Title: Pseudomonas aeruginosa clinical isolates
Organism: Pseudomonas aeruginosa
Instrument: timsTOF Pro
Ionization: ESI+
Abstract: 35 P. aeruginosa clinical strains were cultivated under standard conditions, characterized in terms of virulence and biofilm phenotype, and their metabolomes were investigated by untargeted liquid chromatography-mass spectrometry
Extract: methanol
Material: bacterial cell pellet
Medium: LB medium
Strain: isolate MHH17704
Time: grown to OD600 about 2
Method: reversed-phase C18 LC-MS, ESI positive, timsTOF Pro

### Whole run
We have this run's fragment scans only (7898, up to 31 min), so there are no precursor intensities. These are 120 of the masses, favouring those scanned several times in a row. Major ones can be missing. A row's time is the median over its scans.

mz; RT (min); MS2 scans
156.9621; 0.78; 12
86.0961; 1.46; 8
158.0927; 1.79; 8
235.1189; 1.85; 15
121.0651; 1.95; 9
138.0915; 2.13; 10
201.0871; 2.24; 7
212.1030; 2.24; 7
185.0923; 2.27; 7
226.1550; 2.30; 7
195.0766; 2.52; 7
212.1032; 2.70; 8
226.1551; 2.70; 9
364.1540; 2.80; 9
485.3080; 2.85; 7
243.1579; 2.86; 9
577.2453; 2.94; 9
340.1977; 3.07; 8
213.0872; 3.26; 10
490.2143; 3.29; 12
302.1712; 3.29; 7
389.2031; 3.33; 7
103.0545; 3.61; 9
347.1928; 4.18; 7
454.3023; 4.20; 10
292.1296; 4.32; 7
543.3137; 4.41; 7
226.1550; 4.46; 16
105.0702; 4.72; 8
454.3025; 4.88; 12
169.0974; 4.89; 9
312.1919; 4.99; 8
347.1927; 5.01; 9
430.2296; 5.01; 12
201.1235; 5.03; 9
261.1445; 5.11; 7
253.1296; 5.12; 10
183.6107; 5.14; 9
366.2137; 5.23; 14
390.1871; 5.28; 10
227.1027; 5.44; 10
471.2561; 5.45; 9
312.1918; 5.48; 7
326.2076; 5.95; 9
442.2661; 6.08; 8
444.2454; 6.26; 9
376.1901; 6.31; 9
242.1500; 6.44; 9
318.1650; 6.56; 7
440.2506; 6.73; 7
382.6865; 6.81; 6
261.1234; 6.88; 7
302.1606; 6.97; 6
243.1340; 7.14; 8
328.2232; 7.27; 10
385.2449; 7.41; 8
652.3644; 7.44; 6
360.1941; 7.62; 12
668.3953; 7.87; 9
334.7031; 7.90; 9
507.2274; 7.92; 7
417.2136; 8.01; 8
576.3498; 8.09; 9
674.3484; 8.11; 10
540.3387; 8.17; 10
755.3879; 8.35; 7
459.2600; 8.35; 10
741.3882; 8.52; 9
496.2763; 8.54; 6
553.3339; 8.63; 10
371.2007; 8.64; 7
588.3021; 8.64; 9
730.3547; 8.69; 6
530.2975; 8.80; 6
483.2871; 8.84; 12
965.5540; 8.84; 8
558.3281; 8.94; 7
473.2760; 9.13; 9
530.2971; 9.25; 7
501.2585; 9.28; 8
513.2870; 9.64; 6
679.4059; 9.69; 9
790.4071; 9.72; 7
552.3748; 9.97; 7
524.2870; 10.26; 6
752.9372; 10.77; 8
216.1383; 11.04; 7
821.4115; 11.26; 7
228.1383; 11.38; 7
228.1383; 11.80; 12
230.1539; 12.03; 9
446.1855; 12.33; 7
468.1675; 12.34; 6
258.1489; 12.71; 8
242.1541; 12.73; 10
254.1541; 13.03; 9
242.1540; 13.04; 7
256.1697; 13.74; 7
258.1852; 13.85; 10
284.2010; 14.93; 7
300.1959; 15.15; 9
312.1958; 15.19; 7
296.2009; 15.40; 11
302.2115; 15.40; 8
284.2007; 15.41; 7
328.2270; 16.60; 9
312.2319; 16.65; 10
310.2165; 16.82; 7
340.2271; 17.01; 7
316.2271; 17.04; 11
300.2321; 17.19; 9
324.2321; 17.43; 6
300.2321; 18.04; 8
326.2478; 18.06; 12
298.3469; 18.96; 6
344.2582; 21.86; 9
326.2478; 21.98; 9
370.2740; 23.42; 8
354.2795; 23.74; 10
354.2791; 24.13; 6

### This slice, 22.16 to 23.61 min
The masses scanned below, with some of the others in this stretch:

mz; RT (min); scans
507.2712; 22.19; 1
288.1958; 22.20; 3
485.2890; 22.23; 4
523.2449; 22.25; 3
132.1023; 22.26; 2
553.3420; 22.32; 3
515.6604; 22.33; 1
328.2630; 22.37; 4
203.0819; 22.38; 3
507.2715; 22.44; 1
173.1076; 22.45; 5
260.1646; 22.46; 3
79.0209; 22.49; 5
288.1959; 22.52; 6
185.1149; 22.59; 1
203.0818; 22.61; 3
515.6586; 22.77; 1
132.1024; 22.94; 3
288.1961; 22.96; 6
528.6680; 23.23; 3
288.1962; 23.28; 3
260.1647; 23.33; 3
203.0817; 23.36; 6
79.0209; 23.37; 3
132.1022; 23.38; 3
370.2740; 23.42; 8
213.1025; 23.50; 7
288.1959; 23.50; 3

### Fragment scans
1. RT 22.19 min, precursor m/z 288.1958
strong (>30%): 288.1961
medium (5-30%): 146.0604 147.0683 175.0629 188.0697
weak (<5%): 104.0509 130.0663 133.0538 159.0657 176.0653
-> Ion formula C18H26NO2+; adduct and structure open. A better scan would help confirm this.
Peaks: 288.1961 precursor; 175.0629 C10H9NO2+•; 147.0683 C9H9NO+•; 146.0604 C9H8NO+; 130.0663 C9H8N+

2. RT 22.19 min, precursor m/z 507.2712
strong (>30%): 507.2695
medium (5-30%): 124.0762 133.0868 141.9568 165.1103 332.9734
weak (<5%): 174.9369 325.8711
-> Ion formula C29H40NaO6+; adduct and structure open. This ion alone may not settle the call.

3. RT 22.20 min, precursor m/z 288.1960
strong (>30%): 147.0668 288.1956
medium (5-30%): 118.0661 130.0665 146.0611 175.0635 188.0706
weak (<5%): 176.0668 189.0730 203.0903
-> Ion formula C18H26NO2+; adduct and structure open. A better scan would help confirm this.
Peaks: 288.1956 precursor; 188.0706 C11H10NO2+; 175.0635 C10H9NO2+•; 146.0611 C9H8NO+; 118.0661 C8H8N+

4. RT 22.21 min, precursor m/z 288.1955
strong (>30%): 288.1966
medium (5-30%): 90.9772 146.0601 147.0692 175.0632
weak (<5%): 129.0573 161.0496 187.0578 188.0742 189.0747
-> Ion formula C18H26NO2+; adduct and structure open. A better scan would help confirm this.
Peaks: 288.1966 precursor; 175.0632 C10H9NO2+•; 146.0601 C9H8NO+; 129.0573 C9H7N+•

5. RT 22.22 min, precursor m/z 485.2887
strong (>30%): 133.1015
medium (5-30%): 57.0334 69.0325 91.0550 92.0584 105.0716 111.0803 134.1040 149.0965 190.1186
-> [M+H]+ of C29H40O6; best candidate, uncertain: CCCc1ccc(C2OC(C(O)CO)C3OC(c4ccc(CCC)cc4)OC(CCC)C3O2)cc1. A better scan would help confirm this.
Candidates for C29H40O6 [M+H]+, with the chance of each: CCCc1ccc(C2OC(C(O)CO)C3OC(c4ccc(CCC)cc4)OC(CCC)C3O2)cc1, p=56%; none of these, p=44%
Peaks: 149.0965 C10H13O+; 133.1015 C10H13+; 111.0803 C7H11O+; 91.0550 C7H7+; 57.0334 C3H5O+

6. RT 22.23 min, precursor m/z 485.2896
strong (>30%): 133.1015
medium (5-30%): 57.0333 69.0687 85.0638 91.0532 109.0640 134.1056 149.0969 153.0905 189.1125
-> [M+H]+ of C29H40O6; best candidate, uncertain: CCCc1ccc(C2OC(C(O)CO)C3OC(c4ccc(CCC)cc4)OC(CCC)C3O2)cc1.
Candidates for C29H40O6 [M+H]+, with the chance of each: CCCc1ccc(C2OC(C(O)CO)C3OC(c4ccc(CCC)cc4)OC(CCC)C3O2)cc1, p=60%; none of these, p=40%
Peaks: 189.1125 C9H17O4+; 153.0905 C9H13O2+; 149.0969 C10H13O+; 133.1015 C10H13+; 109.0640 C7H9O+; 57.0333 C3H5O+

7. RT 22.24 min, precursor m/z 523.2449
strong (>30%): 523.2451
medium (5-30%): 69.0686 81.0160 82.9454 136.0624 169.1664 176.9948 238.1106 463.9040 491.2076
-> Comes out with scan 5, and together they fit one molecule, C29H40O6, as [M+H]+ there and [M+K]+ here. So this ion is probably C29H40KO6+.

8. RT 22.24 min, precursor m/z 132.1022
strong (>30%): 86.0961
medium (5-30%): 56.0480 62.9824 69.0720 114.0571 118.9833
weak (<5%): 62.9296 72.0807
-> Ion C6H14NO2+, likely [M+H]+ of C6H13NO2; structure open. A better scan would help confirm this.
Peaks: 86.0961 C5H12N+; 72.0807 C4H10N+

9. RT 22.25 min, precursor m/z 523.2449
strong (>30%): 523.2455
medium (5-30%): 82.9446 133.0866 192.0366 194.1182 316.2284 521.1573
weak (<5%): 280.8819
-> Elutes with scan 5, and together they fit one molecule, C29H40O6, as [M+H]+ there and [M+K]+ here. That would make the ion C29H40KO6+.

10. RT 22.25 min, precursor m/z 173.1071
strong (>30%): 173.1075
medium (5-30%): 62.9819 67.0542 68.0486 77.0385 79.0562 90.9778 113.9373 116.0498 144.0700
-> Ion formula probably C11H13N2+.

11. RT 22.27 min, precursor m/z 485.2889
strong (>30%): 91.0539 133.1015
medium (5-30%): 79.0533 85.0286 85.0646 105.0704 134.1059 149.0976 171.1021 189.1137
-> [M+H]+ of C29H40O6, probably CCCc1ccc(C2OC(C(O)CO)C3OC(c4ccc(CCC)cc4)OC(CCC)C3O2)cc1. Class: Benzene and substituted derivatives.
Candidates for C29H40O6 [M+H]+, with the chance of each: CCCc1ccc(C2OC(C(O)CO)C3OC(c4ccc(CCC)cc4)OC(CCC)C3O2)cc1, p=71%; none of these, p=29%
Peaks: 171.1021 C9H15O3+; 133.1015 C10H13+; 105.0704 C8H9+; 91.0539 C7H7+ benzyl/tropylium; 85.0646 C5H9O+; 85.0286 C4H5O2+

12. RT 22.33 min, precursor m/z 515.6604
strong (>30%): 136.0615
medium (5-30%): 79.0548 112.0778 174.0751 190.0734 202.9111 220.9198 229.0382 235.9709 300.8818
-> By mass alone: 79.0548 C6H7+.

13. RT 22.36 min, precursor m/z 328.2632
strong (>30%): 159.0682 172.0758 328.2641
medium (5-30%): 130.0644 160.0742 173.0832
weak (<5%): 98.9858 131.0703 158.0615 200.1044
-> Ion formula probably C22H34NO+. The call may need more than this one scan.
Candidates for C22H33NO [M+H]+, with the chance of each: 2-Tridecyl-1H-quinolin-4-one, CCCCCCCCCCCCCc1cc(=O)c2ccccc2[nH]1, p=29%; none of these, p=71%
Peaks: 328.2641 precursor; 172.0758 C11H10NO+; 159.0682 C10H9NO+•; 130.0644 C9H8N+

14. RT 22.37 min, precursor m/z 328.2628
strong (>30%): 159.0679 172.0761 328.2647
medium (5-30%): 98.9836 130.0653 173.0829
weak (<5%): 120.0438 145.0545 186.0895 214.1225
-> [M+H]+ of C22H33NO; a weak lead is 2-Tridecyl-1H-quinolin-4-one, CCCCCCCCCCCCCc1cc(=O)c2ccccc2[nH]1 or something close to it. Class: Quinolines and derivatives.
Peaks: 328.2647 precursor; 173.0829 C11H11NO+•; 172.0761 C11H10NO+; 159.0679 C10H9NO+•; 130.0653 C9H8N+; 120.0438 C7H6NO+

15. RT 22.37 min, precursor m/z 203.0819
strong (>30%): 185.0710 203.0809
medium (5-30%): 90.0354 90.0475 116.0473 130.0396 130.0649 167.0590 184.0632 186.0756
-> [M+H]+ of C11H10N2O2, probably Vasicinone, O=c1c2ccccc2nc2n1CCC2O. Class: Diazanaphthalenes. A better scan would help confirm this.
Candidates for C11H10N2O2 [M+H]+, with the chance of each: Vasicinone, O=c1c2ccccc2nc2n1CCC2O, p=83%; none of these, p=17%
Peaks: 203.0809 precursor; 185.0710 C11H9N2O+; 130.0649 C9H8N+

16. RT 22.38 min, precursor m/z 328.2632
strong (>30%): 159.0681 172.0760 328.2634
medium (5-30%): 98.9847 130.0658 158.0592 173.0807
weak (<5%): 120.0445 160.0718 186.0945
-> [M+H]+ of C22H33NO; a weak lead is 2-Tridecyl-1H-quinolin-4-one, CCCCCCCCCCCCCc1cc(=O)c2ccccc2[nH]1 or something close to it. Class: Quinolines and derivatives.
Peaks: 328.2634 precursor; 172.0760 C11H10NO+; 159.0681 C10H9NO+•; 130.0658 C9H8N+; 120.0445 C7H6NO+

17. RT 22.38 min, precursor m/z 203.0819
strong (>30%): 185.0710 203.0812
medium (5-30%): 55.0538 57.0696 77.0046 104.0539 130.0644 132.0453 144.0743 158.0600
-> Likely Vasicinone, O=c1c2ccccc2nc2n1CCC2O or a close isomer (C11H10N2O2, [M+H]+). Class: Diazanaphthalenes.
Candidates for C11H10N2O2 [M+H]+, with the chance of each: Vasicinone, O=c1c2ccccc2nc2n1CCC2O, p=41%; none of these, p=59%
Peaks: 203.0812 precursor; 185.0710 C11H9N2O+; 158.0600 C10H8NO+; 132.0453 C8H6NO+; 130.0644 C9H8N+; 55.0538 C4H7+

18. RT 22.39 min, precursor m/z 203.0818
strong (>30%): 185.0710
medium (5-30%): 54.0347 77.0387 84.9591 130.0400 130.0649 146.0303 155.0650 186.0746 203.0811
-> Ion formula probably C11H11N2O2+. The call may need more than this one scan.
Candidates for C11H10N2O2 [M+H]+, with the chance of each: Vasicinone, O=c1c2ccccc2nc2n1CCC2O, p=55%; none of these, p=45%
Peaks: 203.0811 precursor; 185.0710 C11H9N2O+; 130.0649 C9H8N+; 77.0387 C6H5+; 54.0347 C3H4N+

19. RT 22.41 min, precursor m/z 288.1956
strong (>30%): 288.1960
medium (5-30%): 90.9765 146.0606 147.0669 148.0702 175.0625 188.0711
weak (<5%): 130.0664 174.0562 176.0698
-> Candidate ion formulas, none certain: C18H26NO2+, score 0.46.

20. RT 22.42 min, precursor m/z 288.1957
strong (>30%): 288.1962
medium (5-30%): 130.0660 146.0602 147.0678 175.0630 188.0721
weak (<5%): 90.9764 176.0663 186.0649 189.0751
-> Ion formula probably C18H26NO2+. The call may need more than this one scan.
Peaks: 288.1962 precursor; 175.0630 C10H9NO2+•; 147.0678 C9H9NO+•; 146.0602 C9H8NO+; 130.0660 C9H8N+

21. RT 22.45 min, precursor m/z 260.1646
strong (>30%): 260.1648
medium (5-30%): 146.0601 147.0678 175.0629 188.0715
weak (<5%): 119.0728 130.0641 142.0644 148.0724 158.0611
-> [M+H]+ of C16H21NO2; best candidate, uncertain: 2-heptyl-3-hydroxy-4(1H)-Quinolone, CCCCCCCc1nc2ccccc2c(O)c1O. Class: Quinolines and derivatives.
Candidates for C16H21NO2 [M+H]+, with the chance of each: 2-heptyl-3-hydroxy-4(1H)-Quinolone, CCCCCCCc1nc2ccccc2c(O)c1O, p=70%; none of these, p=30%
Peaks: 260.1648 precursor; 188.0715 C11H10NO2+; 175.0629 C10H9NO2+•; 158.0611 C10H8NO+; 147.0678 C9H9NO+•; 146.0601 C9H8NO+; 142.0644 C10H8N+

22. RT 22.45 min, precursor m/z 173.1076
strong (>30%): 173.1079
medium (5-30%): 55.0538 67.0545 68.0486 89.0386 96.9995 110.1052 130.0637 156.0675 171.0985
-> Ion formula C11H13N2+; adduct and structure open. A better scan would help confirm this.
Peaks: 173.1079 precursor; 89.0386 C7H5+; 68.0486 C4H6N+; 67.0545 C5H7+; 55.0538 C4H7+

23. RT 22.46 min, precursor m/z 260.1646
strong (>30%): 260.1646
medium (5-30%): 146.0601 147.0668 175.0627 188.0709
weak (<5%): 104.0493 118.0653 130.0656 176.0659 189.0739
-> [M+H]+ of C16H21NO2, probably 2-heptyl-3-hydroxy-4(1H)-Quinolone, CCCCCCCc1nc2ccccc2c(O)c1O. Class: Quinolines and derivatives.
Candidates for C16H21NO2 [M+H]+, with the chance of each: 2-heptyl-3-hydroxy-4(1H)-Quinolone, CCCCCCCc1nc2ccccc2c(O)c1O, p=70%; none of these, p=30%
Peaks: 260.1646 precursor; 188.0709 C11H10NO2+ (piece *CCc1nc2ccccc2c(O)c1O); 175.0627 C10H9NO2+•; 146.0601 C9H8NO+; 130.0656 C9H8N+; 118.0653 C8H8N+; 104.0493 C7H6N+

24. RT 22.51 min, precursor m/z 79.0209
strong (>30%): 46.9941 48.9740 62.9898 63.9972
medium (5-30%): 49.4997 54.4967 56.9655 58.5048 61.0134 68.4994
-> Ion formula probably C2H7OS+.
Peaks: 62.9898 CH3OS+; 48.9740 HOS+; 46.9941 CH3S+

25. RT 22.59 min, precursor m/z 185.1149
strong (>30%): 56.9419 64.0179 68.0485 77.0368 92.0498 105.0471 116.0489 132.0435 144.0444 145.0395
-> No annotation.

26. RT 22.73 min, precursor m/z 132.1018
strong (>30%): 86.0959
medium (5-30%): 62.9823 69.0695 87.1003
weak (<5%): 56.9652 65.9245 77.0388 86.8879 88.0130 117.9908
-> Ion formula probably C6H14NO2+. The call may need more than this one scan.
Candidates for C6H13NO2 [M+H]+, with the chance of each: Leucine, CC(C)CC(N)C(=O)O, p=40%; Isoleucine, CCC(C)C(N)C(=O)O, p=6%; none of these, p=54%
Peaks: 86.0959 C5H12N+; 69.0695 C5H9+

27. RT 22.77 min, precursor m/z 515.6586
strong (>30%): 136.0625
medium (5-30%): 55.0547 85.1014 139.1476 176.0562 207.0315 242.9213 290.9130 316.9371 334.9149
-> By mass alone: 85.1014 C6H13+, 55.0547 C4H7+.

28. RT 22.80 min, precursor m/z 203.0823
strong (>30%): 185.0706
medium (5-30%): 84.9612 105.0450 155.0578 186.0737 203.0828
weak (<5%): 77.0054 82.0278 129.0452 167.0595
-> Likely Vasicinone, O=c1c2ccccc2nc2n1CCC2O or a close isomer (C11H10N2O2, [M+H]+). Class: Diazanaphthalenes.
Candidates for C11H10N2O2 [M+H]+, with the chance of each: Vasicinone, O=c1c2ccccc2nc2n1CCC2O, p=42%; none of these, p=58%
Peaks: 203.0828 precursor; 185.0706 C11H9N2O+; 129.0452 C8H5N2+; 105.0450 C6H5N2+

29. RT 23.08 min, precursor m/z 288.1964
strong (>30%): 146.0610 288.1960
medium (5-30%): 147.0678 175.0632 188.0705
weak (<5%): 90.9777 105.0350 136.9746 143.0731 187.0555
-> Ion formula C18H26NO2+; adduct and structure open. Class: Quinolines and derivatives.
Peaks: 288.1960 precursor; 188.0705 C11H10NO2+; 175.0632 C10H9NO2+•; 147.0678 C9H9NO+•; 146.0610 C9H8NO+

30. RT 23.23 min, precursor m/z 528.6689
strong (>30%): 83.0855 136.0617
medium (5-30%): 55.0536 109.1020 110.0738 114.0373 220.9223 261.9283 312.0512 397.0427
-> By mass alone: 136.0617 C5H6N5+, 83.0855 C6H11+. Possible markers: 136.0617 (protonated adenine).

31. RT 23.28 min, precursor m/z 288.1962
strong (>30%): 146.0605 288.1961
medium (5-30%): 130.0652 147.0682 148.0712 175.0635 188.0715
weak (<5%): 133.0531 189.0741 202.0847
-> Ion formula C18H26NO2+; adduct and structure open. Class: Quinolines and derivatives.
Peaks: 288.1961 precursor; 188.0715 C11H10NO2+; 175.0635 C10H9NO2+•; 147.0682 C9H9NO+•; 146.0605 C9H8NO+; 133.0531 C8H7NO+•; 130.0652 C9H8N+

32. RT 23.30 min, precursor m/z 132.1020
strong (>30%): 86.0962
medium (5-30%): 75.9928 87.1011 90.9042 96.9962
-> Ion C6H14NO2+, likely [M+H]+ of C6H13NO2; structure open. Class: Carboxylic acids and derivatives.
Candidates for C6H13NO2 [M+H]+, with the chance of each: Leucine, CC(C)CC(N)C(=O)O, p=34%; Isoleucine, CCC(C)C(N)C(=O)O, p=4%; none of these, p=62%
Peaks: 86.0962 C5H12N+

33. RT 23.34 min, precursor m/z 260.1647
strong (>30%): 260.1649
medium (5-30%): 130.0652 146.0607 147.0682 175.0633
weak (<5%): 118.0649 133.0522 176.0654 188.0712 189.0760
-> [M+H]+ of C16H21NO2. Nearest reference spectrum 2-heptyl-3-hydroxy-4(1H)-Quinolone, C(CCC)CCCc1[nH]c2ccccc2c(=O)c1O; the fit is partial, so an isomer is as likely. Belongs to Organoheterocyclic compounds > Quinolines and derivatives.
Peaks: 260.1649 precursor; 188.0712 C11H10NO2+; 175.0633 C10H9NO2+•; 147.0682 C9H9NO+•; 146.0607 C9H8NO+; 130.0652 C9H8N+; 118.0649 C8H8N+

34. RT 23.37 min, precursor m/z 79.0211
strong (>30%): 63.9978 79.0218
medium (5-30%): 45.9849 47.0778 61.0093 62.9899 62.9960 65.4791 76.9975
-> Ion formula probably C2H7OS+. The call may need more than this one scan.
Candidates for C2H6OS [M+H]+, with the chance of each: Dimethyl sulfoxide, C[S+](C)[O-], p=43%; none of these, p=57%
Peaks: 79.0218 precursor; 62.9899 CH3OS+

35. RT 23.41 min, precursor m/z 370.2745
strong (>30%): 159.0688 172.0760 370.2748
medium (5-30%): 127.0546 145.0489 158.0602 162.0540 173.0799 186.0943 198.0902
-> Ion formula probably C24H36NO2+.
Peaks: 370.2748 precursor; 172.0760 C11H10NO+; 159.0688 C10H9NO+•; 158.0602 C10H8NO+; 127.0546 C10H7+

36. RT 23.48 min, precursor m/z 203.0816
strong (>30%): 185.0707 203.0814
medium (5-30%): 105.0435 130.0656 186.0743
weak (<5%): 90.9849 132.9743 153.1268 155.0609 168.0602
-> Likely Vasicinone, O=c1c2ccccc2nc2n1CCC2O or a close isomer (C11H10N2O2, [M+H]+). Class: Diazanaphthalenes.
Candidates for C11H10N2O2 [M+H]+, with the chance of each: Vasicinone, O=c1c2ccccc2nc2n1CCC2O, p=42%; none of these, p=58%
Peaks: 203.0814 precursor; 185.0707 C11H9N2O+; 155.0609 C10H7N2+; 130.0656 C9H8N+

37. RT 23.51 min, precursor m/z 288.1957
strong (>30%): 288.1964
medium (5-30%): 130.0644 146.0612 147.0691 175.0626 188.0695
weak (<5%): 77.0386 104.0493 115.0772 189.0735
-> Ion formula probably C18H26NO2+. The call may need more than this one scan.
Peaks: 288.1964 precursor; 175.0626 C10H9NO2+•; 146.0612 C9H8NO+; 130.0644 C9H8N+; 104.0493 C7H6N+; 77.0386 C6H5+

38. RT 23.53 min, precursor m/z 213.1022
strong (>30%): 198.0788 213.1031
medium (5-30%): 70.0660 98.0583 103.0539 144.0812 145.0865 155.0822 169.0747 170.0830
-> Ion C13H13N2O+, likely [M+H]+ of C13H12N2O; structure open.
Candidates for C13H12N2O [M+H]+, with the chance of each: Harmine, COc1ccc2c(c1)[nH]c1c(C)nccc12, p=43%; 6-Methoxyharman, COc1ccc2[nH]c3c(C)nccc3c2c1, p=11%; none of these, p=46%
Peaks: 213.1031 precursor; 198.0788 C12H10N2O+•; 144.0812 C10H10N+; 103.0539 C8H7+; 70.0660 C4H8N+

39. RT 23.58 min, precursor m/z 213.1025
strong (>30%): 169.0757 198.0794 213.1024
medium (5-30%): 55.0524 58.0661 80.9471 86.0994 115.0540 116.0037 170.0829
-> Ion C13H13N2O+, likely [M+H]+ of C13H12N2O; structure open.
Candidates for C13H12N2O [M+H]+, with the chance of each: Harmine, COc1ccc2c(c1)[nH]c1c(C)nccc12, p=43%; 6-Methoxyharman, COc1ccc2[nH]c3c(C)nccc3c2c1, p=8%; 7-methoxy-1-methyl-2H-pyrido[3,4-b]indole, COc1ccc2c3cc[nH]c(C)c-3nc2c1, p=4%; none of these, p=45%
Peaks: 213.1024 precursor; 198.0794 C12H10N2O+•; 169.0757 C11H9N2+; 115.0540 C9H7+; 58.0661 C3H8N+

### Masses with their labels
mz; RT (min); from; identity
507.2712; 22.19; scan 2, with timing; probably [M+Na]+ of the molecule that gives 485.2890 (C29H40O6)
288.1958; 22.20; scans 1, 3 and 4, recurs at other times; probably C18H26NO2+ (perhaps background, or a peak's tail)
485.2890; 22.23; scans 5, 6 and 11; likely CCCc1ccc(C2OC(C(O)CO)C3OC(c4ccc(CCC)cc4)OC(CCC)C3O2)cc1, C29H40O6 [M+H]+
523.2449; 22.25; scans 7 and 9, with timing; probably [M+K]+ of the molecule that gives 485.2890 (C29H40O6)
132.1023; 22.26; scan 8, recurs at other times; probably C6H13NO2 [M+H]+ (perhaps background, or a peak's tail)
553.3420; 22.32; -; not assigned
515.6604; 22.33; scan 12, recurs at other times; not assigned (perhaps background, or a peak's tail)
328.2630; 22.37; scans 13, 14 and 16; tentatively 2-Tridecyl-1H-quinolin-4-one or an isomer, C22H33NO [M+H]+
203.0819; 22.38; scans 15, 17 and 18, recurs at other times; likely Vasicinone, C11H10N2O2 [M+H]+ (perhaps background, or a peak's tail)
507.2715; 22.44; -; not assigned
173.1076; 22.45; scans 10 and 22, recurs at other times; tentatively C11H13N2+ (perhaps background, or a peak's tail)
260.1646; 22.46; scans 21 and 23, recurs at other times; likely 2-heptyl-3-hydroxy-4(1H)-Quinolone, C16H21NO2 [M+H]+ (perhaps background, or a peak's tail)
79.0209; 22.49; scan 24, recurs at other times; tentatively C2H7OS+ (perhaps background, or a peak's tail)
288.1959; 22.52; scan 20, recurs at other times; tentatively C18H26NO2+ (perhaps background, or a peak's tail)
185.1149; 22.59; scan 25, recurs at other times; not assigned (perhaps background, or a peak's tail)
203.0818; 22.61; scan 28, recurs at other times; likely Vasicinone or an isomer, C11H10N2O2 [M+H]+ (perhaps background, or a peak's tail)
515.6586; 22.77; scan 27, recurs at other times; not assigned (perhaps background, or a peak's tail)
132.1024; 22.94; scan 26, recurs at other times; tentatively C6H14NO2+ (perhaps background, or a peak's tail)
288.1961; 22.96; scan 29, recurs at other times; C18H26NO2+ (perhaps background, or a peak's tail)
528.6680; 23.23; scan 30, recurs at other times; not assigned (perhaps background, or a peak's tail)
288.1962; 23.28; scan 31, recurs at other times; C18H26NO2+ (perhaps background, or a peak's tail)
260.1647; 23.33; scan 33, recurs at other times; tentatively 2-heptyl-3-hydroxy-4(1H)-Quinolone or an isomer, C16H21NO2 [M+H]+ (perhaps background, or a peak's tail)
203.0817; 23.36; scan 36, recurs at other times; likely Vasicinone or an isomer, C11H10N2O2 [M+H]+ (perhaps background, or a peak's tail)
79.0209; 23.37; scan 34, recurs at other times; tentatively C2H7OS+ (perhaps background, or a peak's tail)
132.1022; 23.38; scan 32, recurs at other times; probably C6H13NO2 [M+H]+ (perhaps background, or a peak's tail)
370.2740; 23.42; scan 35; tentatively C24H36NO2+
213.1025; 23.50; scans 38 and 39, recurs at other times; probably C13H12N2O [M+H]+ (perhaps background, or a peak's tail)
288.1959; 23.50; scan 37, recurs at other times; tentatively C18H26NO2+ (perhaps background, or a peak's tail)

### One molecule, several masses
- At 22.23 min, 3 masses probably come from one molecule, likely CCCc1ccc(C2OC(C(O)CO)C3OC(c4ccc(CCC)cc4)OC(CCC)C3O2)cc1 (C29H40O6): 485.2890 [M+H]+, 507.2712 [M+Na]+ and 523.2449 [M+K]+.